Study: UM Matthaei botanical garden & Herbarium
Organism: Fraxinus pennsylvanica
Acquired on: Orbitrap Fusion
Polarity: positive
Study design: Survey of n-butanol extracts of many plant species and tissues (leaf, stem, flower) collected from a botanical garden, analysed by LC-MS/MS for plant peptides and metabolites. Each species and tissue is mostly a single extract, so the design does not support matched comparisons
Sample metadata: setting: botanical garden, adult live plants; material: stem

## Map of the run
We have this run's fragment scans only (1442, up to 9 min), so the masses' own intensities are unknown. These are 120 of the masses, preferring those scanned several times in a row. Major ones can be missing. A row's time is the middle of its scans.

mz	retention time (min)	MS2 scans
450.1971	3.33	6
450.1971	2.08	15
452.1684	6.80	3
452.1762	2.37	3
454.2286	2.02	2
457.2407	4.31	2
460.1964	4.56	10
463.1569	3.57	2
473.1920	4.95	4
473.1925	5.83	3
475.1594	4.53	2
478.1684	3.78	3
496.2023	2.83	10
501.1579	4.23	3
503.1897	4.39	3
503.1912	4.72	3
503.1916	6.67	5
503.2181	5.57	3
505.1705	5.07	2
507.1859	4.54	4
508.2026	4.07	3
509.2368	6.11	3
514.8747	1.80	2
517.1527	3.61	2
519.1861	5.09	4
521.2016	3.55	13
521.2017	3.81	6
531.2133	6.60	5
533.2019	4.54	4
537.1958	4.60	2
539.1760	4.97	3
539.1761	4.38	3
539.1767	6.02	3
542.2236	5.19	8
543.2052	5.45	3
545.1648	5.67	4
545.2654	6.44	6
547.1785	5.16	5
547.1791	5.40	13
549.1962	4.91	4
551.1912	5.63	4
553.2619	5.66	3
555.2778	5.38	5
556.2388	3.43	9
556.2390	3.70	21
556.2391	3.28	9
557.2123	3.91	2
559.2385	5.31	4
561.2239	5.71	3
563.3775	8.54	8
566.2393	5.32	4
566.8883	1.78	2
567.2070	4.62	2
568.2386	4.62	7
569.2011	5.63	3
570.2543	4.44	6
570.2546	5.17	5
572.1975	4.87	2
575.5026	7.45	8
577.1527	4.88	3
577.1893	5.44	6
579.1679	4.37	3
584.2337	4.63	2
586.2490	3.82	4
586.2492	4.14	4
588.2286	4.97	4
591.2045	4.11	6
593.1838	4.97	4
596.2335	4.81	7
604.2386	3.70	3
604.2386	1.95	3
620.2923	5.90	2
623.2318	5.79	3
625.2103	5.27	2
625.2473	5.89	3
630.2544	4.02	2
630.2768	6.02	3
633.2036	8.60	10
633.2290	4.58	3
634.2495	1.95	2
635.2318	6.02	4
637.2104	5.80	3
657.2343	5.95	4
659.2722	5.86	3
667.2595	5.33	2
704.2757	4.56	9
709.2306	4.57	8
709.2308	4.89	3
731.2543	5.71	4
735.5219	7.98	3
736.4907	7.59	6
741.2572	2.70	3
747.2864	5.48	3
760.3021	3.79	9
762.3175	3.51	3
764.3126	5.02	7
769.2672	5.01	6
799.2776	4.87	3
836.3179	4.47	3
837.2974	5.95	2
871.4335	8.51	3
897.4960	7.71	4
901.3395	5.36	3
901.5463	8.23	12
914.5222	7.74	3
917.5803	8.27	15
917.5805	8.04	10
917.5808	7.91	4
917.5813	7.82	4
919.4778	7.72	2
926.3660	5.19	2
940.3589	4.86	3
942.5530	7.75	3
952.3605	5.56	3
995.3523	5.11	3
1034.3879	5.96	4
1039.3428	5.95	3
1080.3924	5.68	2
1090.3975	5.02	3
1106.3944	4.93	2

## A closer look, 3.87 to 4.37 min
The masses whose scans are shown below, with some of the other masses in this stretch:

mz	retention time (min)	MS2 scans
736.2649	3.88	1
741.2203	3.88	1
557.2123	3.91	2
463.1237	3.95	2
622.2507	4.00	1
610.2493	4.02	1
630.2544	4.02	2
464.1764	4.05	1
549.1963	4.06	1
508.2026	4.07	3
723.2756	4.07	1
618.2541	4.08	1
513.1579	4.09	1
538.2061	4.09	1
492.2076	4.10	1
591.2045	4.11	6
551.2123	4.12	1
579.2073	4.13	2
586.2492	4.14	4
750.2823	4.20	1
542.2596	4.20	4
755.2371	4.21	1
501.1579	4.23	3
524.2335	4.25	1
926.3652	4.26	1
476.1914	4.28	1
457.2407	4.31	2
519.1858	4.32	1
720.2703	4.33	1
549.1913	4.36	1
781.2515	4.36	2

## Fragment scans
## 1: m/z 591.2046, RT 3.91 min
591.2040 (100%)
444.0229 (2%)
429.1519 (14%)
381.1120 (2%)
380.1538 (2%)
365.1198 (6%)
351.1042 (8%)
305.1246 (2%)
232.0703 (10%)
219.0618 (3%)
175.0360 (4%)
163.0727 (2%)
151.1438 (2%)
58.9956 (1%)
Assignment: Tentatively Citrusin B, COc1cc(C(O)C(CO)Oc2c(OC)cc(C=CCO)cc2OC)ccc1OC1OC(CO)C(O)C(O)C1O or a related isomer (C27H36O13, [M+Na]+). Class: Lignan glycosides.
Peak formulas, by exact mass:
m/z 591.2040 C27H36NaO13+ (precursor)
m/z 429.1519 C21H26NaO8+
m/z 365.1198 C16H22NaO8+
m/z 351.1042 C15H20NaO8+
m/z 232.0703 C11H13NaO4+•
m/z 219.0618 C10H12NaO4+
m/z 175.0360 C8H8NaO3+
m/z 163.0727 C8H12NaO2+

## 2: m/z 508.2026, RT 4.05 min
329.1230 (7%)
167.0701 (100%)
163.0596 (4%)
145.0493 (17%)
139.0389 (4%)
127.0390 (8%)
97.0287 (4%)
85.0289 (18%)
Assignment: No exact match. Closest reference: Orcinol gentiobioside, Cc1cc(O)cc(OC2OC(COC3OC(CO)C(O)C(O)C3O)C(O)C(O)C2O)c1 ([M+NH4]+ 466.1919), shifted by +42.0106 (+C2H2O). 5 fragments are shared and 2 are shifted. Ion C21H34NO13+, neutral C21H30O13. Treat the relationship as a lead only.
Peak formulas, by exact mass:
m/z 329.1230 C15H21O8+
m/z 167.0701 C9H11O3+
m/z 163.0596 C6H11O5+
m/z 145.0493 C6H9O4+
m/z 127.0390 C6H7O3+
m/z 85.0289 C4H5O2+

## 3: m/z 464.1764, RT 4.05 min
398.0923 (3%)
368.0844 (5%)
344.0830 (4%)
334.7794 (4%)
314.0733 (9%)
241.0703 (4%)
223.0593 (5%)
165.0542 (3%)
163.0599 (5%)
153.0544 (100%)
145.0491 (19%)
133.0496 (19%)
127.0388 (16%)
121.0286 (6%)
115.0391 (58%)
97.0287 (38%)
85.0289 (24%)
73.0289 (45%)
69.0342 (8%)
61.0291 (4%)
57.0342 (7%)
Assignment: Putatively Gaultherin (C19H26O12, [M+NH4]+): COC(=O)c1ccccc1OC1OC(COC2OCC(O)C(O)C2O)C(O)C(O)C1O Isomers are not excluded. Class: Organic oxygen compounds > Organooxygen compounds.
Peak formulas, by exact mass:
m/z 241.0703 C11H13O6+
m/z 223.0593 C11H11O5+
m/z 163.0599 C6H11O5+
m/z 153.0544 C8H9O3+
m/z 145.0491 C6H9O4+
m/z 133.0496 C5H9O4+
m/z 127.0388 C6H7O3+
m/z 121.0286 C7H5O2+
m/z 115.0391 C5H7O3+
m/z 97.0287 C5H5O2+
m/z 85.0289 C4H5O2+
m/z 73.0289 C3H5O2+
m/z 69.0342 C4H5O+
m/z 61.0291 C2H5O2+
m/z 57.0342 C3H5O+

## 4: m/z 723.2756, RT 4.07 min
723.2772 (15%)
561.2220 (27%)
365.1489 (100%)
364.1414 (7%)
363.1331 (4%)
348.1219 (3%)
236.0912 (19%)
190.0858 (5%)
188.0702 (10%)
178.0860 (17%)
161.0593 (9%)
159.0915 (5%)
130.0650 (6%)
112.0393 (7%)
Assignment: Neutral losses: C6H10O5 to 561.2220. Small ions: 159.0915 C10H11N2+, 130.0650 C9H8N+, 112.0393 C5H6NO2+. Candidate ion formulas, none certain: C37H43N2O13+ 0.24. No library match.

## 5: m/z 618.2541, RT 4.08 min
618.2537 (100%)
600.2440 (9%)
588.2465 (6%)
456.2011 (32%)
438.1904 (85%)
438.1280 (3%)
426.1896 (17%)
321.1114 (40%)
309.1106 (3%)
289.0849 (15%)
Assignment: Likely formula C31H39NO12 ([M+H]+, ion C31H40NO12+).
Peak formulas, by exact mass:
m/z 618.2537 C31H40NO12+ (precursor)
m/z 600.2440 C31H38NO11+ loss of H2O
m/z 456.2011 C25H30NO7+
m/z 438.1904 C25H28NO6+
m/z 426.1896 C24H28NO6+
m/z 321.1114 C20H17O4+
m/z 289.0849 C19H13O3+

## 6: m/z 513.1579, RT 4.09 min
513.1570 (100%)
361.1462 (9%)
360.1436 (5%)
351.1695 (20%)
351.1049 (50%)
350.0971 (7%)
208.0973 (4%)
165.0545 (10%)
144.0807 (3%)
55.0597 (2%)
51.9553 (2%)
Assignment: Appears at about the same time as scan 2, and together they fit one molecule, C21H30O13, as [M+NH4]+ there and [M+Na]+ here. So this ion is probably C21H30NaO13+.
Peak formulas, by exact mass:
m/z 513.1570 C21H30NaO13+ (precursor)
m/z 361.1462 C14H26NaO9+
m/z 351.1049 C15H20NaO8+
m/z 350.0971 C15H19NaO8+•
m/z 165.0545 C9H9O3+

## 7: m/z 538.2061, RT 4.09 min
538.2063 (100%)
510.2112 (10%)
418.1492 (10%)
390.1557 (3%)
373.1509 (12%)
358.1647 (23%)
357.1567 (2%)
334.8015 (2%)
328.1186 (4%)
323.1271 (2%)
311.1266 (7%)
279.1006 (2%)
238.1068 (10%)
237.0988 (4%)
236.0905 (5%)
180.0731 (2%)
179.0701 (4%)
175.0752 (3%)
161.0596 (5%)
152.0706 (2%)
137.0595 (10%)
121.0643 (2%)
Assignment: Neutral losses: CO to 510.2112. Small ions: 152.0706 C8H10NO2+, 121.0643 C8H9O+. Candidate ion formulas, none certain: C29H32NO9+ 0.36. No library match.

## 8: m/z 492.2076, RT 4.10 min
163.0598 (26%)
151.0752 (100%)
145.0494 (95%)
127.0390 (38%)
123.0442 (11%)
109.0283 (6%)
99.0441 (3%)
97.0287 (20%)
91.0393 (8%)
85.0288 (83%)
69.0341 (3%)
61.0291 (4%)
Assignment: Likely C=CCc1ccc(OC2OC(COC3OC(CO)C(O)C(O)C3O)C(O)C(O)C2O)c(O)c1 or a close isomer (C21H30O12, [M+NH4]+). Class: Organooxygen compounds.
Peak formulas, by exact mass:
m/z 163.0598 C6H11O5+
m/z 151.0752 C9H11O2+
m/z 145.0494 C6H9O4+
m/z 127.0390 C6H7O3+
m/z 123.0442 C7H7O2+
m/z 109.0283 C6H5O2+
m/z 97.0287 C5H5O2+
m/z 91.0393 C3H7O3+
m/z 85.0288 C4H5O2+

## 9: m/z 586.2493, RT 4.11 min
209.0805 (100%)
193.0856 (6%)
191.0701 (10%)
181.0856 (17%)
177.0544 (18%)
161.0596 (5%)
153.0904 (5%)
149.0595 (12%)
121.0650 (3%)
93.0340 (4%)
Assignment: This mass peaks at the same time as that of scan 1, and the two masses fit one molecule, C27H36O13, as [M+Na]+ there and [M+NH4]+ here. Tentatively Citrusin B, COc1cc(C(O)C(CO)Oc2c(OC)cc(C=CCO)cc2OC)ccc1OC1OC(CO)C(O)C(O)C1O or a related isomer (C27H36O13, [M+NH4]+).
Structure candidates for C27H36O13 [M+NH4]+, most likely first:
Citrusin B, COc1cc(C(O)C(CO)Oc2c(OC)cc(C=CCO)cc2OC)ccc1OC1OC(CO)C(O)C(O)C1O (30%)
Guaiacylglycerol beta-sinapyl ether 7-O-glucoside, COc1cc(C(OC2OC(CO)C(O)C(O)C2O)C(CO)Oc2c(OC)cc(C=CCO)cc2OC)ccc1O (11%)
COc1cc(C(O)C(CO)Oc2c(OC)cc(C=CCOC3OC(CO)C(O)C(O)C3O)cc2OC)ccc1O (3%)
none of these (56%)
Peak formulas, by exact mass:
m/z 209.0805 C11H13O4+
m/z 193.0856 C11H13O3+
m/z 191.0701 C11H11O3+
m/z 181.0856 C10H13O3+
m/z 177.0544 C10H9O3+
m/z 161.0596 C10H9O2+
m/z 153.0904 C9H13O2+
m/z 149.0595 C9H9O2+
m/z 93.0340 C6H5O+

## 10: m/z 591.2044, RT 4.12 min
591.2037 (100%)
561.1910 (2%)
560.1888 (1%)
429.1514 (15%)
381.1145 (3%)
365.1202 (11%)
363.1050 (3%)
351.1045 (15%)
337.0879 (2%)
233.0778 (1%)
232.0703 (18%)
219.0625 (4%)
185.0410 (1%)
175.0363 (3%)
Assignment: Tentatively Citrusin B, COc1cc(C(O)C(CO)Oc2c(OC)cc(C=CCO)cc2OC)ccc1OC1OC(CO)C(O)C(O)C1O or a related isomer (C27H36O13, [M+Na]+). Class: Lignan glycosides.
Peak formulas, by exact mass:
m/z 591.2037 C27H36NaO13+ (precursor)
m/z 429.1514 C21H26NaO8+
m/z 381.1145 C16H22NaO9+
m/z 365.1202 C16H22NaO8+
m/z 363.1050 C16H20NaO8+
m/z 351.1045 C15H20NaO8+
m/z 337.0879 C14H18NaO8+
m/z 233.0778 C11H14NaO4+
m/z 232.0703 C11H13NaO4+•
m/z 219.0625 C10H12NaO4+
m/z 185.0410 C6H10NaO5+
m/z 175.0363 C8H8NaO3+

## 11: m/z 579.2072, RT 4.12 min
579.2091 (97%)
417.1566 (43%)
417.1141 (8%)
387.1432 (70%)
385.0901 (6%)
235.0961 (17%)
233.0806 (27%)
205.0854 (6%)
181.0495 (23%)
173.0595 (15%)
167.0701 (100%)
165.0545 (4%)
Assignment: Ion formula C28H35O13+; adduct and structure open. Class: Lignan glycosides.
Structure candidates for C28H36O14 [M+H-H2O]+, most likely first:
COc1cc(C2OCC3(OC4OC(CO)C(O)C(O)C4O)C(c4cc(OC)c(O)c(OC)c4)OCC23)cc(OC)c1O (15%)
none of these (85%)
Peak formulas, by exact mass:
m/z 579.2091 C28H35O13+ (precursor)
m/z 387.1432 C21H23O7+
m/z 385.0901 C20H17O8+
m/z 235.0961 C13H15O4+
m/z 233.0806 C13H13O4+
m/z 205.0854 C12H13O3+
m/z 181.0495 C9H9O4+
m/z 173.0595 C11H9O2+
m/z 167.0701 C9H11O3+

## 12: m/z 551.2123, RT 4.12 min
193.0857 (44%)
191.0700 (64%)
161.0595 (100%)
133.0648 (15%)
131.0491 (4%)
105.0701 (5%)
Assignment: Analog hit: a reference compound | COc1ccc(C(OC2OC(CO)C(O)C(O)C2O)C(CO)Oc2ccc(C=CCO)cc2OC)cc1O | [M+H-H2O]+ | delta +30.0106 | +CH2O. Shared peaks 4, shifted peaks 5. That gives C27H35O12+. Treat the relationship as a lead only.
Peak formulas, by exact mass:
m/z 193.0857 C11H13O3+
m/z 191.0700 C11H11O3+
m/z 161.0595 C10H9O2+
m/z 133.0648 C9H9O+
m/z 131.0491 C9H7O+
m/z 105.0701 C8H9+

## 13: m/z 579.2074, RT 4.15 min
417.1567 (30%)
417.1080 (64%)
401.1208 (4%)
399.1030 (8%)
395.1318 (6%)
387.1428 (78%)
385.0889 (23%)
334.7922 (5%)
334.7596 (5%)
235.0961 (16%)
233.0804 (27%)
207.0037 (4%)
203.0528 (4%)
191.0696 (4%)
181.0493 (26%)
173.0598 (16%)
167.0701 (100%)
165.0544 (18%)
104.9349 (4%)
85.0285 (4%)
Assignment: Ion formula C28H35O13+; adduct and structure open. Class: Lignan glycosides.
Structure candidates for C28H36O14 [M+H-H2O]+, most likely first:
COc1cc(C2OCC3(OC4OC(CO)C(O)C(O)C4O)C(c4cc(OC)c(O)c(OC)c4)OCC23)cc(OC)c1O (15%)
none of these (85%)
Peak formulas, by exact mass:
m/z 387.1428 C21H23O7+
m/z 235.0961 C13H15O4+
m/z 233.0804 C13H13O4+
m/z 181.0493 C9H9O4+
m/z 173.0598 C11H9O2+
m/z 167.0701 C9H11O3+
m/z 165.0544 C9H9O3+

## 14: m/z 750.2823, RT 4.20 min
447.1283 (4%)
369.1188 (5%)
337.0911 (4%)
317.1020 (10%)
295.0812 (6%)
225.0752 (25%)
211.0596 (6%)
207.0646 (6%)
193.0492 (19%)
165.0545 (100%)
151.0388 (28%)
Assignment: Likely formula C32H44O19 ([M+NH4]+, ion C32H48NO19+). Class: Prenol lipids.
Peak formulas, by exact mass:
m/z 369.1188 C17H21O9+
m/z 337.0911 C16H17O8+
m/z 317.1020 C17H17O6+
m/z 295.0812 C14H15O7+
m/z 225.0752 C11H13O5+
m/z 211.0596 C10H11O5+
m/z 207.0646 C11H11O4+
m/z 193.0492 C10H9O4+
m/z 165.0545 C9H9O3+
m/z 151.0388 C8H7O3+

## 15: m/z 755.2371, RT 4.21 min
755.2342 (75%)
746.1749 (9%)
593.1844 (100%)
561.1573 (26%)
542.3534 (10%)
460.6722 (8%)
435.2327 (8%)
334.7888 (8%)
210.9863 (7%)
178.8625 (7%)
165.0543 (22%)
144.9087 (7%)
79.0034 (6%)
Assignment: Appears at about the same time as scan 14, and the two masses fit one molecule, C32H44O19, as [M+NH4]+ there and [M+Na]+ here. The ion is then C32H44NaO19+.
Peak formulas, by exact mass:
m/z 755.2342 C32H44NaO19+ (precursor)
m/z 593.1844 C26H34NaO14+
m/z 561.1573 C25H30NaO13+
m/z 165.0543 C9H9O3+

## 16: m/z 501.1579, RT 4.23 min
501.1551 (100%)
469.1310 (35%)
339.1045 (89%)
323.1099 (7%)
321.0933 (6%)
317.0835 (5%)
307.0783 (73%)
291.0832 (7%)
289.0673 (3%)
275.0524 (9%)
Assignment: Likely formula C20H30O13 ([M+Na]+, ion C20H30NaO13+). Class: Prenol lipids.
Peak formulas, by exact mass:
m/z 501.1551 C20H30NaO13+ (precursor)
m/z 469.1310 C19H26NaO12+ loss of CH4O
m/z 339.1045 C14H20NaO8+
m/z 323.1099 C14H20NaO7+
m/z 321.0933 C14H18NaO7+
m/z 317.0835 C11H18NaO9+
m/z 307.0783 C13H16NaO7+
m/z 291.0832 C13H16NaO6+
m/z 275.0524 C12H12NaO6+

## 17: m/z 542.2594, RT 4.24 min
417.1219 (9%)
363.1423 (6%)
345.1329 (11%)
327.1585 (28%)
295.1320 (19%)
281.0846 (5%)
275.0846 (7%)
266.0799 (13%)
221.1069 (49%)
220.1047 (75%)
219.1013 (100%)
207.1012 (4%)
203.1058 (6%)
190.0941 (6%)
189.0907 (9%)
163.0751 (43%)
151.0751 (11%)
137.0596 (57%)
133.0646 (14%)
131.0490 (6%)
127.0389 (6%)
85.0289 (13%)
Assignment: Likely formula C26H36O11 ([M+NH4]+, ion C26H40NO11+).
Structure candidates for C26H36O11 [M+NH4]+, most likely first:
Secoisolariciresinol monoglucoside, COc1cc(CC(CO)C(COC2OC(CO)C(O)C(O)C2O)Cc2ccc(O)c(OC)c2)ccc1O (18%)
COc1cc(CC(CO)C(CO)Cc2ccc(OC3OC(CO)C(O)C(O)C3O)c(OC)c2)ccc1O (4%)
none of these (78%)
Peak formulas, by exact mass:
m/z 363.1423 C19H23O7+
m/z 295.1320 C19H19O3+
m/z 219.1013 C13H15O3+
m/z 207.1012 C12H15O3+
m/z 203.1058 C13H15O2+
m/z 189.0907 C12H13O2+
m/z 163.0751 C10H11O2+
m/z 151.0751 C9H11O2+
m/z 137.0596 C8H9O2+
m/z 133.0646 C9H9O+
m/z 131.0490 C9H7O+
m/z 127.0389 C6H7O3+
m/z 85.0289 C4H5O2+

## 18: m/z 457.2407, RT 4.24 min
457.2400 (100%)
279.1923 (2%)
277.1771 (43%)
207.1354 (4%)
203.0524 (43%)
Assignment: Likely formula C21H38O9 ([M+Na]+, ion C21H38NaO9+). Class: Prenol lipids.
Peak formulas, by exact mass:
m/z 457.2400 C21H38NaO9+ (precursor)
m/z 279.1923 C15H28NaO3+
m/z 277.1771 C15H26NaO3+
m/z 207.1354 C11H20NaO2+
m/z 203.0524 C6H12NaO6+

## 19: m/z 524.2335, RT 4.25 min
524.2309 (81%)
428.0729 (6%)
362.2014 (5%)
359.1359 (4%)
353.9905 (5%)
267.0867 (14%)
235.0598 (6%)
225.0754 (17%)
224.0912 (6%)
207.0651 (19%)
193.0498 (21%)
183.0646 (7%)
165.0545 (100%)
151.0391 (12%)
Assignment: Tentative composition C22H38NO13+.
Peak formulas, by exact mass:
m/z 524.2309 C22H38NO13+ (precursor)
m/z 267.0867 C13H15O6+
m/z 235.0598 C12H11O5+
m/z 225.0754 C11H13O5+
m/z 224.0912 C11H14NO4+
m/z 207.0651 C11H11O4+
m/z 193.0498 C10H9O4+
m/z 183.0646 C9H11O4+
m/z 165.0545 C9H9O3+
m/z 151.0391 C8H7O3+

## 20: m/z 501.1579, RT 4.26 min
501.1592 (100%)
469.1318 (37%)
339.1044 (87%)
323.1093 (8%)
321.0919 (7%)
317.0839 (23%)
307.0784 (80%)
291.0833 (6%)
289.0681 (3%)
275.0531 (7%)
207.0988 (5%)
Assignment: Likely formula C20H30O13 ([M+Na]+, ion C20H30NaO13+). Class: Prenol lipids.
Peak formulas, by exact mass:
m/z 501.1592 C20H30NaO13+ (precursor)
m/z 469.1318 C19H26NaO12+ loss of CH4O
m/z 339.1044 C14H20NaO8+
m/z 323.1093 C14H20NaO7+
m/z 317.0839 C11H18NaO9+
m/z 307.0784 C13H16NaO7+
m/z 291.0833 C13H16NaO6+
m/z 275.0531 C12H12NaO6+
m/z 207.0988 C10H16NaO3+

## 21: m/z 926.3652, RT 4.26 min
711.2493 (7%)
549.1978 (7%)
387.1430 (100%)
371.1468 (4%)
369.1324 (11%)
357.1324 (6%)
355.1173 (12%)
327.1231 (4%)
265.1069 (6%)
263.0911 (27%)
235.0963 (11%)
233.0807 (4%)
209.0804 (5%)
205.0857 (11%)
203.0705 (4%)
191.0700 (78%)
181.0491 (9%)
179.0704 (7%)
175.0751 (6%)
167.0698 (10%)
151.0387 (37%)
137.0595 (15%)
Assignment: Likely formula C43H56O21 ([M+NH4]+, ion C43H60NO21+).
Structure candidates for C43H56O21 [M+NH4]+, most likely first:
COc1cc(C(O)C(CO)Oc2c(OC)cc(C3OCC4C(c5ccc(OC6OC(CO)C(O)C(O)C6O)c(OC)c5)OCC34)cc2OC)ccc1OC1OC(CO)C(O)C(O)C1O (11%)
none of these (89%)
Peak formulas, by exact mass:
m/z 711.2493 C33H43O17+
m/z 549.1978 C27H33O12+
m/z 387.1430 C21H23O7+
m/z 369.1324 C21H21O6+
m/z 357.1324 C20H21O6+
m/z 355.1173 C20H19O6+
m/z 265.1069 C14H17O5+
m/z 263.0911 C14H15O5+
m/z 235.0963 C13H15O4+
m/z 233.0807 C13H13O4+
m/z 209.0804 C11H13O4+
m/z 205.0857 C12H13O3+
m/z 191.0700 C11H11O3+
m/z 181.0491 C9H9O4+
m/z 179.0704 C10H11O3+
m/z 175.0751 C11H11O2+
m/z 167.0698 C9H11O3+
m/z 151.0387 C8H7O3+
m/z 137.0595 C8H9O2+

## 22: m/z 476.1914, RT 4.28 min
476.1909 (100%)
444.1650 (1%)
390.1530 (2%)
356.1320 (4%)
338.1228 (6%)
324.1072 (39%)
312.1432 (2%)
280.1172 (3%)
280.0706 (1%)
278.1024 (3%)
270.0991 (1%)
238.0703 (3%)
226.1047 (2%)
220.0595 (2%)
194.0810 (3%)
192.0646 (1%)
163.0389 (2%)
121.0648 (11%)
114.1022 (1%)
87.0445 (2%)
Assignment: Likely formula C24H29NO9 ([M+H]+, ion C24H30NO9+). This scan alone may not settle the call.
Peak formulas, by exact mass:
m/z 476.1909 C24H30NO9+ (precursor)
m/z 390.1530 C20H24NO7+ loss of C4H6O2
m/z 338.1228 C16H20NO7+
m/z 324.1072 C15H18NO7+
m/z 312.1432 C15H22NO6+
m/z 280.1172 C14H18NO5+
m/z 278.1024 C14H16NO5+
m/z 238.0703 C11H12NO5+
m/z 220.0595 C11H10NO4+
m/z 194.0810 C10H12NO3+
m/z 163.0389 C9H7O3+
m/z 121.0648 C8H9O+
m/z 87.0445 C4H7O2+

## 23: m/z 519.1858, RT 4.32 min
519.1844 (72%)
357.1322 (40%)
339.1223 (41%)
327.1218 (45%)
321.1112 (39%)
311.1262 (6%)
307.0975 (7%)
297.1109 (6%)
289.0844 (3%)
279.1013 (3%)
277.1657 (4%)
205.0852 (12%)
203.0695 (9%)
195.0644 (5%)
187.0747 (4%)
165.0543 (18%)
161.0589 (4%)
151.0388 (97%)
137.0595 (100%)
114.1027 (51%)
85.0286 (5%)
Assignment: Ion formula C26H31O11+; adduct and structure open.
Peak formulas, by exact mass:
m/z 519.1844 C26H31O11+ (precursor)
m/z 357.1322 C20H21O6+
m/z 339.1223 C20H19O5+
m/z 327.1218 C19H19O5+
m/z 321.1112 C20H17O4+
m/z 297.1109 C18H17O4+
m/z 205.0852 C12H13O3+
m/z 203.0695 C12H11O3+
m/z 195.0644 C10H11O4+
m/z 165.0543 C9H9O3+
m/z 151.0388 C8H7O3+
m/z 137.0595 C8H9O2+
m/z 85.0286 C4H5O2+

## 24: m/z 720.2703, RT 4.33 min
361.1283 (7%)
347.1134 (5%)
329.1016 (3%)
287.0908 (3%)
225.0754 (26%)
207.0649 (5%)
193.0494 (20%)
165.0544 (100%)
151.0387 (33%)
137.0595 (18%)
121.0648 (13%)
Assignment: Likely formula C31H42O18 ([M+NH4]+, ion C31H46NO18+). Class: Prenol lipids.
Structure candidates for C31H42O18 [M+NH4]+, most likely first:
CC=C1C(OC2OC(CO)C(O)C(O)C2O)OC=C(C(=O)OC)C1CC(=O)OCCc1ccc(O)c(OC2OC(CO)C(O)C(O)C2O)c1 (15%)
CC=C1C(OC2OC(CO)C(O)C(O)C2O)OC=C(C(=O)OC)C1CC(=O)OCCc1ccc(OC2OC(CO)C(O)C(O)C2O)c(O)c1 (8%)
Neonuezhenide, CC=C1C(OC2OC(CO)C(O)C(O)C2O)OC=C(C(=O)OC)C1CC(=O)OCC1OC(OCCc2ccc(O)c(O)c2)C(O)C(O)C1O (4%)
none of these (73%)
Peak formulas, by exact mass:
m/z 361.1283 C19H21O7+
m/z 347.1134 C18H19O7+
m/z 225.0754 C11H13O5+
m/z 207.0649 C11H11O4+
m/z 193.0494 C10H9O4+
m/z 165.0544 C9H9O3+
m/z 151.0387 C8H7O3+
m/z 137.0595 C8H9O2+
m/z 121.0648 C8H9O+

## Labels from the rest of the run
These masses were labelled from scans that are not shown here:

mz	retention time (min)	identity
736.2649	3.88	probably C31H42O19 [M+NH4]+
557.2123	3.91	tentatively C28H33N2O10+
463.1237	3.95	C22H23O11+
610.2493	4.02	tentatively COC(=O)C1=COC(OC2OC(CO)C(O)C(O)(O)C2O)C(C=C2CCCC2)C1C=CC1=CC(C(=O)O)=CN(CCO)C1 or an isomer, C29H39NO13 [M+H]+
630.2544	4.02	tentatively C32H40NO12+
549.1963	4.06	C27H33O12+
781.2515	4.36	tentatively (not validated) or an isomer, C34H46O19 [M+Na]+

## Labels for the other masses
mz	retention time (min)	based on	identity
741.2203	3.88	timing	probably [M+Na]+ of the molecule that gives 736.2649 (C31H42O19)
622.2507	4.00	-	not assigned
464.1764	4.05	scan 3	putatively Gaultherin or an isomer, C19H26O12 [M+NH4]+
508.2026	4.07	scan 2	probably C21H30O13 [M+NH4]+
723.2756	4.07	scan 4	not assigned
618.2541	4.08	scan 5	probably C31H39NO12 [M+H]+
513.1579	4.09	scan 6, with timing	probably [M+Na]+ of the molecule that gives 508.2026 (C21H30O13)
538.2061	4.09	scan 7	not assigned
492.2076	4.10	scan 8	likely C=CCc1ccc(OC2OC(COC3OC(CO)C(O)C(O)C3O)C(O)C(O)C2O)c(O)c1 or an isomer, C21H30O12 [M+NH4]+
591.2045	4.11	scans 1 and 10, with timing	probably [M+Na]+ of the molecule that gives 586.2492 (tentatively Citrusin B or an isomer)
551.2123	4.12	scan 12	C27H35O12+
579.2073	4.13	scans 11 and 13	C28H35O13+
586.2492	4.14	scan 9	tentatively Citrusin B or an isomer, C27H36O13 [M+NH4]+
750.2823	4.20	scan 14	probably C32H44O19 [M+NH4]+
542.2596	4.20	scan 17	probably C26H36O11 [M+NH4]+
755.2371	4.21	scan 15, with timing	probably [M+Na]+ of the molecule that gives 750.2823 (C32H44O19)
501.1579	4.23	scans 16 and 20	probably C20H30O13 [M+Na]+
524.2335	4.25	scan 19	tentatively C22H38NO13+
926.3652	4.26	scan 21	probably C43H56O21 [M+NH4]+
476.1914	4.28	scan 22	probably C24H29NO9 [M+H]+
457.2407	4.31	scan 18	probably C21H38O9 [M+Na]+
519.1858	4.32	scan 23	C26H31O11+
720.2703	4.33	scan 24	probably C31H42O18 [M+NH4]+
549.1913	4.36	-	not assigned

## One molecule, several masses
- At 3.88 min, 2 masses probably come from one molecule, C31H42O19: 736.2649 [M+NH4]+ and 741.2203 [M+Na]+.
- At 4.07 min, 2 masses probably come from one molecule, C21H30O13: 508.2026 [M+NH4]+ and 513.1579 [M+Na]+.
- At 4.14 min, 2 masses probably come from one molecule, tentatively Citrusin B or an isomer (C27H36O13): 586.2492 [M+NH4]+ and 591.2045 [M+Na]+.
- At 4.20 min, 2 masses probably come from one molecule, C32H44O19: 750.2823 [M+NH4]+ and 755.2371 [M+Na]+.